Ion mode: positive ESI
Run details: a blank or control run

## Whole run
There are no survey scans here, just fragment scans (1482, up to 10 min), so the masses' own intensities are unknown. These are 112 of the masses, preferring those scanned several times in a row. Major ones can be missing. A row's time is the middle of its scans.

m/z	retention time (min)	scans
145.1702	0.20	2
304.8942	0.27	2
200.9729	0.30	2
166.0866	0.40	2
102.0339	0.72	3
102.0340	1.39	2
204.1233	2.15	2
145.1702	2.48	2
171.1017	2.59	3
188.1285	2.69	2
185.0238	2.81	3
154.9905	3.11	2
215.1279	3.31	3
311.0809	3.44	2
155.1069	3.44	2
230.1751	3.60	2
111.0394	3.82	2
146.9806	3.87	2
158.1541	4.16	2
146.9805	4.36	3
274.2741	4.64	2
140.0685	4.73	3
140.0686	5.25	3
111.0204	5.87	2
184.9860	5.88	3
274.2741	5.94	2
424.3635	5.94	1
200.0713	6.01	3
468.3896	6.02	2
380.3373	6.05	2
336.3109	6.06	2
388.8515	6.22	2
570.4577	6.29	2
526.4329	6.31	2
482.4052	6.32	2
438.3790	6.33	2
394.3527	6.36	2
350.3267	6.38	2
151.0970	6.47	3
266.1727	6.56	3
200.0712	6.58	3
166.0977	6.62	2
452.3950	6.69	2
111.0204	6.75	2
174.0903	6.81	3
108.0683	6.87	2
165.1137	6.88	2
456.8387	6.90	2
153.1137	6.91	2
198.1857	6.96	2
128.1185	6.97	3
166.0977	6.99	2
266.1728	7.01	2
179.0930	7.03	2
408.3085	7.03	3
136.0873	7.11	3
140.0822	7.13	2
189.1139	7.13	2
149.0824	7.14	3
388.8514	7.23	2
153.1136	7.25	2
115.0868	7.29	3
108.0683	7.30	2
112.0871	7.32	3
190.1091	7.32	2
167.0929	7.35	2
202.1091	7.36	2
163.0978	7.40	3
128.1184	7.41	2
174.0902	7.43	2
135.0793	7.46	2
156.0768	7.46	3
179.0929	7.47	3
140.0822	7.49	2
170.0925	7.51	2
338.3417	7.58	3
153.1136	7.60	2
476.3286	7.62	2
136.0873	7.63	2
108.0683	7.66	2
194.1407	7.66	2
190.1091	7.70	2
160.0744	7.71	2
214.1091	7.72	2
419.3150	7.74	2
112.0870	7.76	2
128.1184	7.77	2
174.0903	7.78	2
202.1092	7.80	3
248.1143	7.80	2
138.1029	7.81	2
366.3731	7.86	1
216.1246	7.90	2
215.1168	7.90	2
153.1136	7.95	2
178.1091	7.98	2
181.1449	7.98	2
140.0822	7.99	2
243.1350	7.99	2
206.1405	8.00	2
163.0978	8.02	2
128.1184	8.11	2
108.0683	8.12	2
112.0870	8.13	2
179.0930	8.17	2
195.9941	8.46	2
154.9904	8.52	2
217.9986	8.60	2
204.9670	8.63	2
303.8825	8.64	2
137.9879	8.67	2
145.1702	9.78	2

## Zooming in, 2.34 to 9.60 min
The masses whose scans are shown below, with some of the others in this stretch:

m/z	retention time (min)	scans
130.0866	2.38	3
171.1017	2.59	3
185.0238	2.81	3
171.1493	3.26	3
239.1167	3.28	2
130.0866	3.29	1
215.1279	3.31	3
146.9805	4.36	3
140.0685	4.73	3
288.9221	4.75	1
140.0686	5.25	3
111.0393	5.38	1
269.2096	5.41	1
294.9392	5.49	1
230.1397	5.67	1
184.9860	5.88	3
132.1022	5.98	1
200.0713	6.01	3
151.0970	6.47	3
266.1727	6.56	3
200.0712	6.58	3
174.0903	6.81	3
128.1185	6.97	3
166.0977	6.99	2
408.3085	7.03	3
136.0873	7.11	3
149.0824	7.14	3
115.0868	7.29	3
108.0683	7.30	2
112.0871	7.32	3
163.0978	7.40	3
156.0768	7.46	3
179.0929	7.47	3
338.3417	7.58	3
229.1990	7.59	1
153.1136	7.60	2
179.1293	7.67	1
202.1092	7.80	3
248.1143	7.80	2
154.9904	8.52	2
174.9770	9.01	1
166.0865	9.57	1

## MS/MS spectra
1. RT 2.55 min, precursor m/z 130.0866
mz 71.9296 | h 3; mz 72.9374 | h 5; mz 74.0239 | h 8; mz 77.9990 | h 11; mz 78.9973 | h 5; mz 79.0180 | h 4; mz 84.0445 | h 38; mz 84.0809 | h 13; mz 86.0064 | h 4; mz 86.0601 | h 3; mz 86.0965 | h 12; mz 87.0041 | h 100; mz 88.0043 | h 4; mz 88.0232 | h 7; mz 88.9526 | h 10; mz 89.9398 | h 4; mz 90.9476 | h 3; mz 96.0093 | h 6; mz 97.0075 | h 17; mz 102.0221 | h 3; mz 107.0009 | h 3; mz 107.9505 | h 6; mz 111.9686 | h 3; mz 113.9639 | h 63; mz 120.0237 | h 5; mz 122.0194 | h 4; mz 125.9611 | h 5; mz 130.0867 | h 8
C6H12NO2+; most likely C6H11NO2 as [M+H]+. No structure assigned. Some main peaks are unassigned, so the spectrum may be mixed.

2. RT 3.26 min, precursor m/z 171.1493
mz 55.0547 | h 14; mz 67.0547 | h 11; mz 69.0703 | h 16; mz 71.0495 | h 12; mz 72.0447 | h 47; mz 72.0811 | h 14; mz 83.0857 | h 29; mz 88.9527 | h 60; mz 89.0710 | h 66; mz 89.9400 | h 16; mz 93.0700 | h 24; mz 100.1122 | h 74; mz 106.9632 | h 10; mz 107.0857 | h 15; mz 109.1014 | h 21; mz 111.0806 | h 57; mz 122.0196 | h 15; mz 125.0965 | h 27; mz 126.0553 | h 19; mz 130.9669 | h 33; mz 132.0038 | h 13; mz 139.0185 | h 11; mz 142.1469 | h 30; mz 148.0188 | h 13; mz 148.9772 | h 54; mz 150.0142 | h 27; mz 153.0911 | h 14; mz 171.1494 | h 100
C9H19N2O+; most likely C9H18N2O as [M+H]+. No structure assigned. Estimated probability 0.82.
Peak formulas, by exact mass:
  171.1494 C9H19N2O+ (precursor)
  125.0965 C8H13O+
  111.0806 C7H11O+
  109.1014 C8H13+
  107.0857 C8H11+
  100.1122 C6H14N+
  93.0700 C7H9+
  89.0710 C3H9N2O+
  83.0857 C6H11+
  72.0811 C4H10N+
  72.0447 C3H6NO+
  71.0495 C4H7O+
  69.0703 C5H9+
  67.0547 C5H7+
  55.0547 C4H7+

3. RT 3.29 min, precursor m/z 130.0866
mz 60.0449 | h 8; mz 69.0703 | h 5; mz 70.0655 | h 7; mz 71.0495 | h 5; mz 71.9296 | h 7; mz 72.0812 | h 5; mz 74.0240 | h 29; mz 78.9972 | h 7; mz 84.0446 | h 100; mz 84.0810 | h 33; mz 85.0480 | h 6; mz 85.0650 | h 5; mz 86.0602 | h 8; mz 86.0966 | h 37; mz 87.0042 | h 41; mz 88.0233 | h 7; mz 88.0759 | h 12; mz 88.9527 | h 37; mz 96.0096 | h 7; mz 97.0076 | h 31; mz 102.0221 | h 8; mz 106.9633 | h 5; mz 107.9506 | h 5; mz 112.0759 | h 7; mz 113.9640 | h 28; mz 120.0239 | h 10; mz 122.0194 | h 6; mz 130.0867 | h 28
Best ion formula, uncertain: C6H12NO2+. Estimated probability 0.81.
Peak formulas, by exact mass:
  130.0867 C6H12NO2+ (precursor)
  112.0759 C6H10NO+
  88.0759 C4H10NO+
  86.0966 C5H12N+
  86.0602 C4H8NO+
  85.0650 C5H9O+
  84.0810 C5H10N+
  84.0446 C4H6NO+
  74.0240 C2H4NO2+
  72.0812 C4H10N+
  71.0495 C4H7O+
  70.0655 C4H8N+
  69.0703 C5H9+
  60.0449 C2H6NO+

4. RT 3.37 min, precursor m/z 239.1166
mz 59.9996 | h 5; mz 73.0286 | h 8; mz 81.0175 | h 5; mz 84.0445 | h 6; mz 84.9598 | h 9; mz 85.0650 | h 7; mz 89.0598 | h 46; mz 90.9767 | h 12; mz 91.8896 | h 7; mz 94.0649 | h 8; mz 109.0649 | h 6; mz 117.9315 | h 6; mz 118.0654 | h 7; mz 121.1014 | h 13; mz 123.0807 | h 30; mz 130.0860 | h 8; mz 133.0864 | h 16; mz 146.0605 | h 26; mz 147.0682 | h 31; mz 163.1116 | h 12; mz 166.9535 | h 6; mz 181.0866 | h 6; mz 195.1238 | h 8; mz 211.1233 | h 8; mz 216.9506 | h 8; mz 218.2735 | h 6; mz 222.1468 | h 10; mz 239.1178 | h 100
Low-mass fragments fit 133.0864 C6H13O3+, 123.0807 C8H11O+, 121.1014 C9H13+, 118.0654 C8H8N+, 109.0649 C7H9O+, 94.0649 C6H8N+, 89.0598 C4H9O2+, 85.0650 C5H9O+, 84.0445 C4H6NO+, 73.0286 C3H5O2+. Commonly read as 133.0864 (polyethylene glycol unit), 89.0598 (polyethylene glycol unit), though other structures fit. No confident formula. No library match.

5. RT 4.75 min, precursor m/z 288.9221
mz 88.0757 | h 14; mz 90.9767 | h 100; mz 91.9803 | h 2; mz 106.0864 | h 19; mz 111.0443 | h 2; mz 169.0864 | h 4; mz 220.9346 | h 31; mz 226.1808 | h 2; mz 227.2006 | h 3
Likely inorganic or metal-containing ion. Estimated probability 0.80.

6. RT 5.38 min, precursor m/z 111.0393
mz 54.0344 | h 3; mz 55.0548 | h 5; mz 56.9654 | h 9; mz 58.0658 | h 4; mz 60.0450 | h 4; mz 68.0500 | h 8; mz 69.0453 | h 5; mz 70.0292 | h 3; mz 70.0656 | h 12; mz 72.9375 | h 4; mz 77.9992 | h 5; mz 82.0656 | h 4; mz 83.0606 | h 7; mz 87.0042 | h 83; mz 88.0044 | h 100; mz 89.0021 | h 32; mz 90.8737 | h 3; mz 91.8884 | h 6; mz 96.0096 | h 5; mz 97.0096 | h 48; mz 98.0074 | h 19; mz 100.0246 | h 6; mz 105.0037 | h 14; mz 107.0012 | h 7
No confident formula. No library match.

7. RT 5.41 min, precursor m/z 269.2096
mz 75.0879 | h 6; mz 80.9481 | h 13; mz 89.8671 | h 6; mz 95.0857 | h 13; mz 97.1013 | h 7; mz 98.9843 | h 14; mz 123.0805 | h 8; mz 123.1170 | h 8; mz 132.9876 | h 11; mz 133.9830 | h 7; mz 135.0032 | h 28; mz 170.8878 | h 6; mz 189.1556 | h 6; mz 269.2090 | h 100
Low-mass fragments fit 123.1170 C9H15+, 123.0805 C8H11O+, 97.1013 C7H13+, 95.0857 C7H11+. No confident formula. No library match.

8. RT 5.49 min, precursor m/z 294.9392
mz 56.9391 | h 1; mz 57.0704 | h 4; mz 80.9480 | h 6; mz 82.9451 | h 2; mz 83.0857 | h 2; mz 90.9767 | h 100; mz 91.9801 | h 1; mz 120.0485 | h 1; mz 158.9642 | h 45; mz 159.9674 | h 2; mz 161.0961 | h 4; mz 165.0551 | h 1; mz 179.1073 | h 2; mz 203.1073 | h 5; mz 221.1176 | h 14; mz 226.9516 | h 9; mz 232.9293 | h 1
Likely salt cluster ion. Estimated probability 0.80.

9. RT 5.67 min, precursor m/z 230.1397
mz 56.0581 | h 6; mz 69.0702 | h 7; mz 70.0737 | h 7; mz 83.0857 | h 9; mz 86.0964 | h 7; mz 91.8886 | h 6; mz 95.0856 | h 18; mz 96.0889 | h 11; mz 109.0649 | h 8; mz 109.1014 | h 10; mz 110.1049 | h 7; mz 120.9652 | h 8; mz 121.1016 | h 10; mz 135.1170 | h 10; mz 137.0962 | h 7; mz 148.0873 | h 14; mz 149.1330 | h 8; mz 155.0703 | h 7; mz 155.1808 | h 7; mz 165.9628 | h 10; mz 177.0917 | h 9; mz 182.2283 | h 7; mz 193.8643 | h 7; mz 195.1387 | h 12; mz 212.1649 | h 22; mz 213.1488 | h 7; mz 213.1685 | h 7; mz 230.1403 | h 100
Best ion formula, uncertain: C12H16N5+. This spectrum alone may not be enough to confirm it.

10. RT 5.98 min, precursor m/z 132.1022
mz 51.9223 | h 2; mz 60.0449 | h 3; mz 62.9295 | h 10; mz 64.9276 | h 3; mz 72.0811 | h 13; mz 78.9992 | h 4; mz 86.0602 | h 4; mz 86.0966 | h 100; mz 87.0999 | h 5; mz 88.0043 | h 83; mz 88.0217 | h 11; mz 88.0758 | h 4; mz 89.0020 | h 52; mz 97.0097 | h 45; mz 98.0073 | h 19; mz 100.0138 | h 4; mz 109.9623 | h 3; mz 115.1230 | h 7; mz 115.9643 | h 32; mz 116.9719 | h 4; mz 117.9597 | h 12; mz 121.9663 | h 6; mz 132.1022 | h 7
C6H14NO2+; most likely C6H13NO2 as [M+H]+. No structure assigned. Some main peaks are unassigned, so the spectrum may be mixed.

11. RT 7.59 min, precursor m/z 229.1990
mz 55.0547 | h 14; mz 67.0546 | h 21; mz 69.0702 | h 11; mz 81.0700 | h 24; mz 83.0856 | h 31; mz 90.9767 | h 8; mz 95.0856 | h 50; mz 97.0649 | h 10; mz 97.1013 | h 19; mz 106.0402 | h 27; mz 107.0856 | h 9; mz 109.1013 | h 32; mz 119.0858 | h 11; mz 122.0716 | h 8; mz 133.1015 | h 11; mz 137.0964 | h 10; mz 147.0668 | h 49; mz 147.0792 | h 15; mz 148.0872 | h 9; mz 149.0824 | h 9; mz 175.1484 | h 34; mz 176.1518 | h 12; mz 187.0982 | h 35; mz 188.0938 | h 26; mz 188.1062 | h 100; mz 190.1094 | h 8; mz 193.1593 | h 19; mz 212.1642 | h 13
Best ion formula, uncertain: C13H26NO2+. What was isolated is the M+1 isotope of that ion. Estimated probability 0.77.

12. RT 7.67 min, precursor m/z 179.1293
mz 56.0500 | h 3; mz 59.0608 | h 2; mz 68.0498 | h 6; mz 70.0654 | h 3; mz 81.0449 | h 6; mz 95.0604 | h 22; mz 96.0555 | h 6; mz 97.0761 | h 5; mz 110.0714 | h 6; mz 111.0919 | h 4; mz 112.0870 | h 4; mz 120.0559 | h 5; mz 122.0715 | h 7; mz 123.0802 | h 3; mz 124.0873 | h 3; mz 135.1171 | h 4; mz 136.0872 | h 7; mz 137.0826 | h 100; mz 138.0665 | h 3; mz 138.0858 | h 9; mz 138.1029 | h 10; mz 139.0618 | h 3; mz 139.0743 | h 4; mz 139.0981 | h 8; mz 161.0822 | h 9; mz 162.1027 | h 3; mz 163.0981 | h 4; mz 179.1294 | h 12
C9H15N4+; most likely C9H14N4 as [M+H]+. No structure assigned. Estimated probability 0.71.
Peak formulas, by exact mass:
  179.1294 C9H15N4+ (precursor)
  139.0981 C6H11N4+
  138.1029 C7H12N3+
  137.0826 C6H9N4+
  136.0872 C7H10N3+
  122.0715 C6H8N3+
  120.0559 C6H6N3+
  110.0714 C5H8N3+
  97.0761 C5H9N2+
  96.0555 C4H6N3+
  95.0604 C5H7N2+
  81.0449 C4H5N2+
  68.0498 C4H6N+

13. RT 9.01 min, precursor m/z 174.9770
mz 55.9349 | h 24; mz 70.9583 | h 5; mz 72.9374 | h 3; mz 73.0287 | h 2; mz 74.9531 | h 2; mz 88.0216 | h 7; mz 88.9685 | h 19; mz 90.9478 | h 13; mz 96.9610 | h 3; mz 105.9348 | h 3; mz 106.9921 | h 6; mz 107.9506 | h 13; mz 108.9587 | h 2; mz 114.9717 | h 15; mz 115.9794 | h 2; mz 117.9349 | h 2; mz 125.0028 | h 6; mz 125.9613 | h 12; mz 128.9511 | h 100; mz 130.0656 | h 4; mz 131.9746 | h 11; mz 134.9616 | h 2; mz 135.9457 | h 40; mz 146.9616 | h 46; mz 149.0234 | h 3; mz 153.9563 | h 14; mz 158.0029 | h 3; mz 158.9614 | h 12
Likely inorganic or metal-containing ion. Estimated probability 0.80.

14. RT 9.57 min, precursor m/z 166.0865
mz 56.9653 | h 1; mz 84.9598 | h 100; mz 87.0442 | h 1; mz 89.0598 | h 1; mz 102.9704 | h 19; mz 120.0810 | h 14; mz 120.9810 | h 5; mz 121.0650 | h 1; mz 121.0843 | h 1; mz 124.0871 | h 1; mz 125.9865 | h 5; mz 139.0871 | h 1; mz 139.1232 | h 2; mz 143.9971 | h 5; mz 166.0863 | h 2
Composition C9H12NO2+; not identified further. Some main peaks are unassigned, so the spectrum may be mixed.

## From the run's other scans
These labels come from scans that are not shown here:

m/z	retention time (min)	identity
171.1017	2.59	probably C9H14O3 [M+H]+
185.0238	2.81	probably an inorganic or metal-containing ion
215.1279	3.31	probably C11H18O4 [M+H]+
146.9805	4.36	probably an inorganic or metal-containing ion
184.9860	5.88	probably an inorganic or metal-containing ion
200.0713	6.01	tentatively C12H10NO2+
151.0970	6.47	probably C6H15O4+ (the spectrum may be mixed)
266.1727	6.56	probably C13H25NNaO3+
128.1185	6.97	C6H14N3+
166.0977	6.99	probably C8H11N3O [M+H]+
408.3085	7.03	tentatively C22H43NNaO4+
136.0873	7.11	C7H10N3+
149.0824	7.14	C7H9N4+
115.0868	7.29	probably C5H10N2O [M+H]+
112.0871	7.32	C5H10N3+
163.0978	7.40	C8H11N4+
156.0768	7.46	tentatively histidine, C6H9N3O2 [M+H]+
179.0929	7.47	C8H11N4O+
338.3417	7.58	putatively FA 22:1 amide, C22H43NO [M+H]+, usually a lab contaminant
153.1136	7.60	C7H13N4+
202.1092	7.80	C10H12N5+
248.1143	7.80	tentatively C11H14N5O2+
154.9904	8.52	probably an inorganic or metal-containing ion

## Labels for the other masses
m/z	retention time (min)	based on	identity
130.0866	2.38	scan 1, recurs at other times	probably C6H11NO2 [M+H]+ (the spectrum may be mixed) (perhaps background, or a peak's tail)
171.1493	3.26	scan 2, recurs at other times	probably C9H18N2O [M+H]+ (perhaps background, or a peak's tail)
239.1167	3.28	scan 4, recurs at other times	unknown (perhaps background, or a peak's tail)
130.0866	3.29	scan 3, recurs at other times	tentatively C6H12NO2+ (perhaps background, or a peak's tail)
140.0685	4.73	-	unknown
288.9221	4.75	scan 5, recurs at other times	probably an inorganic or metal-containing ion (perhaps background, or a peak's tail)
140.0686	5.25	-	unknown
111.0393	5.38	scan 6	unknown
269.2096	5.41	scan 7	unknown
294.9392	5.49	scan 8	probably a salt cluster ion
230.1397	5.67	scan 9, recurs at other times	tentatively C12H16N5+ (perhaps background, or a peak's tail)
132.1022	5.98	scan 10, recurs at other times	probably C6H13NO2 [M+H]+ (the spectrum may be mixed) (perhaps background, or a peak's tail)
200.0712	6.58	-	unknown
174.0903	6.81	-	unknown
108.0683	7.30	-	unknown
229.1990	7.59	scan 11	perhaps an isotope peak of C13H26NO2+
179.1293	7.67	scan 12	probably C9H14N4 [M+H]+
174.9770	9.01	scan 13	probably an inorganic or metal-containing ion
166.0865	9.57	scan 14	probably C9H12NO2+ (the spectrum may be mixed)